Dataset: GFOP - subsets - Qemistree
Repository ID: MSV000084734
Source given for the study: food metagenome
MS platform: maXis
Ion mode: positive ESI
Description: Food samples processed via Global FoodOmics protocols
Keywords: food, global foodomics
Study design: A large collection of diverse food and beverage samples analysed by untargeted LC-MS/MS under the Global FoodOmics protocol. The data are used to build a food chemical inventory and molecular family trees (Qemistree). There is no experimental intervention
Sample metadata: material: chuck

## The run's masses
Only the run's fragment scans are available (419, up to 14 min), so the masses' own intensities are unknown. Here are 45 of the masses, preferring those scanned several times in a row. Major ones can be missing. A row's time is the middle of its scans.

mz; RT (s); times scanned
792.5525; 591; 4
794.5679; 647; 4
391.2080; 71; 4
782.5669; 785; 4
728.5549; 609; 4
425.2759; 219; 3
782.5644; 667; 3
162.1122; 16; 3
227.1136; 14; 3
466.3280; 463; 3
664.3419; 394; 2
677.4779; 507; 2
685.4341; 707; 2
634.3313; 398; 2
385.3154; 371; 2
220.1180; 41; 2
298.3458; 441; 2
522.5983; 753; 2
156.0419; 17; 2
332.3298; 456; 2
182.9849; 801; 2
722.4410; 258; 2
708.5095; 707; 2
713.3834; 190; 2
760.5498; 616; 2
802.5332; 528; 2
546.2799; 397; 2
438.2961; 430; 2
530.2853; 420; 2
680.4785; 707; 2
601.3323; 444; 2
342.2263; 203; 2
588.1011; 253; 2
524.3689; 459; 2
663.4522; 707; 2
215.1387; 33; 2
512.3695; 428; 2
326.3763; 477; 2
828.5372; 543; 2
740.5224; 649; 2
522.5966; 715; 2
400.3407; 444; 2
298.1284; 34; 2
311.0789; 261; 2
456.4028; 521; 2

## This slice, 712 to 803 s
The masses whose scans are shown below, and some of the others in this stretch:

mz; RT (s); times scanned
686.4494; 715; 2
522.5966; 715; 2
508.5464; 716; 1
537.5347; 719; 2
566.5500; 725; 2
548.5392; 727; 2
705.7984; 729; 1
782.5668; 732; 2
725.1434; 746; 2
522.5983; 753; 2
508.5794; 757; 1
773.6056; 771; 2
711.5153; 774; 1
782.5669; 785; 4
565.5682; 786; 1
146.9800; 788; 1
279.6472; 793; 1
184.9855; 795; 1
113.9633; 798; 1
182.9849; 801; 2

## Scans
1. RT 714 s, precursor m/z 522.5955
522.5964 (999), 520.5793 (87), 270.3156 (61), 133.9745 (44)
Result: Ion formula C36H76N+; adduct and structure open.

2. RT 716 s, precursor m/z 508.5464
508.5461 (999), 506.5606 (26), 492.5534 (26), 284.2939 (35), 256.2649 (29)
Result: C34H70NO+; most likely C34H69NO as [M+H]+. No structure assigned. A better scan would help confirm this.
Fragment ions:
- 256.2649 C16H34NO+
- 284.2939 C18H38NO+
- 508.5461 precursor
Candidates for C34H69NO [M+H]+, with the chance of each:
- N-octadecylhexadecanamide, CCCCCCCCCCCCCCCCCCNC(=O)CCCCCCCCCCCCCCC 0.37
- N-hexadecyloctadecanamide, CCCCCCCCCCCCCCCCCC(=O)NCCCCCCCCCCCCCCCC 0.03
- not listed 0.60

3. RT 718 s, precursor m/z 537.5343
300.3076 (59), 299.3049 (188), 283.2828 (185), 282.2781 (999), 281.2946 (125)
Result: [M+H]+ of C34H68N2O2; a weak lead is N-[2-(hexadecanoylamino)ethyl]hexadecanamide, CCCCCCCCCCCCCCCC(=O)NCCNC(=O)CCCCCCCCCCCCCCC or something close to it. Class: Fatty Acyls.
Fragment ions:
- 281.2946 C18H37N2+
- 282.2781 C18H36NO+
- 299.3049 C18H39N2O+

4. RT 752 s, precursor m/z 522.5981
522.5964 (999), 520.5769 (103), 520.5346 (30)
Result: Ion formula C36H76N+; adduct and structure open.

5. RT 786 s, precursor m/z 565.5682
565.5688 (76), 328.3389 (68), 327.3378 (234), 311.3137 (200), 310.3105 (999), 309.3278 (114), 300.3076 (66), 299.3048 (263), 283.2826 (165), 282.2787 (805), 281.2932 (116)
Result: [M+H]+ of C36H72N2O2; a weak lead is N-[2-(hexadecanoylamino)ethyl]octadecanamide, CCCCCCCCCCCCCCCCCC(=O)NCCNC(=O)CCCCCCCCCCCCCCC or something close to it. Class: Fatty Acyls.
Fragment ions:
- 281.2932 C18H37N2+
- 282.2787 C18H36NO+
- 299.3048 C18H39N2O+
- 309.3278 C20H41N2+
- 310.3105 C20H40NO+
- 327.3378 C20H43N2O+
- 565.5688 precursor

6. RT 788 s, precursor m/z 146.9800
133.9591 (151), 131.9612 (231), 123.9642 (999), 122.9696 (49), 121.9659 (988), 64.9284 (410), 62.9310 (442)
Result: Likely inorganic or metal-containing ion.

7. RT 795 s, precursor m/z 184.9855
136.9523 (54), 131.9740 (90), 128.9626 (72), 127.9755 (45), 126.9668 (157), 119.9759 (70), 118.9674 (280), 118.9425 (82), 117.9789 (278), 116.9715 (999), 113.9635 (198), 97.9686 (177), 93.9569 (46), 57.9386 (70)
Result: Likely inorganic or metal-containing ion.

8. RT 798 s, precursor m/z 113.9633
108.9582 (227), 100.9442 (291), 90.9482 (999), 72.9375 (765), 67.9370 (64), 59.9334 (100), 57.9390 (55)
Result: Likely inorganic or metal-containing ion.

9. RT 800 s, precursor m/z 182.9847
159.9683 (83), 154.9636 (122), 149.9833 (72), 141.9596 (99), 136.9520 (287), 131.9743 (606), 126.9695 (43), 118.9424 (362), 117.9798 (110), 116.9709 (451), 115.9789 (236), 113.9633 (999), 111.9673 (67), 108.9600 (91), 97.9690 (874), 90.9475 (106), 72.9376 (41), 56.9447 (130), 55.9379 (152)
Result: Likely inorganic or metal-containing ion.

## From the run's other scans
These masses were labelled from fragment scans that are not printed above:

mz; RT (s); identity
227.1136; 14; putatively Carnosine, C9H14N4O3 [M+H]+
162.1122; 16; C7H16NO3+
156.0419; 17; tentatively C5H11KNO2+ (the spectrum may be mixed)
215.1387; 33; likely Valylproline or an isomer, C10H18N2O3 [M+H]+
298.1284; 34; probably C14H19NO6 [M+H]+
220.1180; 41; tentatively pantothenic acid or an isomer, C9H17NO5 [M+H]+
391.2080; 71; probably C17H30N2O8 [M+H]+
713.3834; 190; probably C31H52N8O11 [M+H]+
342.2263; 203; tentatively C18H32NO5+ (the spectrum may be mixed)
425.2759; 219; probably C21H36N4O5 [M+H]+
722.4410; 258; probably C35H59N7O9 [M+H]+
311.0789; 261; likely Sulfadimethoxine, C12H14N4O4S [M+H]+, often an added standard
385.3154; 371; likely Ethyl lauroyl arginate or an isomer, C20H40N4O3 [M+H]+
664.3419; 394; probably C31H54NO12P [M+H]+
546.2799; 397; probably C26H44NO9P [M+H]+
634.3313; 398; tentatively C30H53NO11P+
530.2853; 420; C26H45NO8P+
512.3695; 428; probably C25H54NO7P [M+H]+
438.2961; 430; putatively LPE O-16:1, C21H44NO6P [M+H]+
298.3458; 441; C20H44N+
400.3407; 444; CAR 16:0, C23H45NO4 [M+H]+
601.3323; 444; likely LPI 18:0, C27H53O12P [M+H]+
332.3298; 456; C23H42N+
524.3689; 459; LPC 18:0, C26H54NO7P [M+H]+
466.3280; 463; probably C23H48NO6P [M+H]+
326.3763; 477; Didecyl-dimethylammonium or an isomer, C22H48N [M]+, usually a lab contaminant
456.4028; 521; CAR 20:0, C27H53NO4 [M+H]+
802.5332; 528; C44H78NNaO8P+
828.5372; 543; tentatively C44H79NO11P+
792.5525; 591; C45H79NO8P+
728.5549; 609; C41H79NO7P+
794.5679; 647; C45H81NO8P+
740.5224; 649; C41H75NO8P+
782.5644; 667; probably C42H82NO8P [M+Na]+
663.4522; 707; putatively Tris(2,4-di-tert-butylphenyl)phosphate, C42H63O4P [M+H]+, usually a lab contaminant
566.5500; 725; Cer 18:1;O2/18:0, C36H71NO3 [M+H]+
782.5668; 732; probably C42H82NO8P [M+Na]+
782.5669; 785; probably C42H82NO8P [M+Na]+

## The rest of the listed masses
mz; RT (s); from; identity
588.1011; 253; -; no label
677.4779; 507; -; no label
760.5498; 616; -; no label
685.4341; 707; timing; probably [M+Na]+ of the molecule that gives 663.4522 (putatively Tris(2,4-di-tert-butylphenyl)phosphate), usually a lab contaminant
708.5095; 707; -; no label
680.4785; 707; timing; probably [M+NH4]+ of the molecule that gives 663.4522 (putatively Tris(2,4-di-tert-butylphenyl)phosphate), usually a lab contaminant
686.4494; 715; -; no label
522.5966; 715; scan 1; probably C36H76N+
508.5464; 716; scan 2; probably C34H69NO [M+H]+
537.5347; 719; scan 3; tentatively N-[2-(hexadecanoylamino)ethyl]hexadecanamide or an isomer, C34H68N2O2 [M+H]+, usually a lab contaminant
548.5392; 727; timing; probably [M+H-H2O]+ of the molecule that gives 566.5500 (Cer 18:1;O2/18:0)
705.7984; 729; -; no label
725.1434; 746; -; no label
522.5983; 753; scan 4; probably C36H76N+
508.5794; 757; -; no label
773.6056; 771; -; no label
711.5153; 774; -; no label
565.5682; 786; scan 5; tentatively N-[2-(hexadecanoylamino)ethyl]octadecanamide or an isomer, C36H72N2O2 [M+H]+, usually a lab contaminant
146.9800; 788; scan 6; probably an inorganic or metal-containing ion
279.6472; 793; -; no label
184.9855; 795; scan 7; probably an inorganic or metal-containing ion
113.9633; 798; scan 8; probably an inorganic or metal-containing ion
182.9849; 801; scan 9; probably an inorganic or metal-containing ion

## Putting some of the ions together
- At 707 s, 3 masses probably come from one molecule, putatively Tris(2,4-di-tert-butylphenyl)phosphate (C42H63O4P), usually a lab contaminant: 663.4522 [M+H]+, 685.4341 [M+Na]+ and 680.4785 [M+NH4]+.
- At 725 s, 2 masses probably come from one molecule, Cer 18:1;O2/18:0 (C36H71NO3): 566.5500 [M+H]+ and 548.5392 [M+H-H2O]+.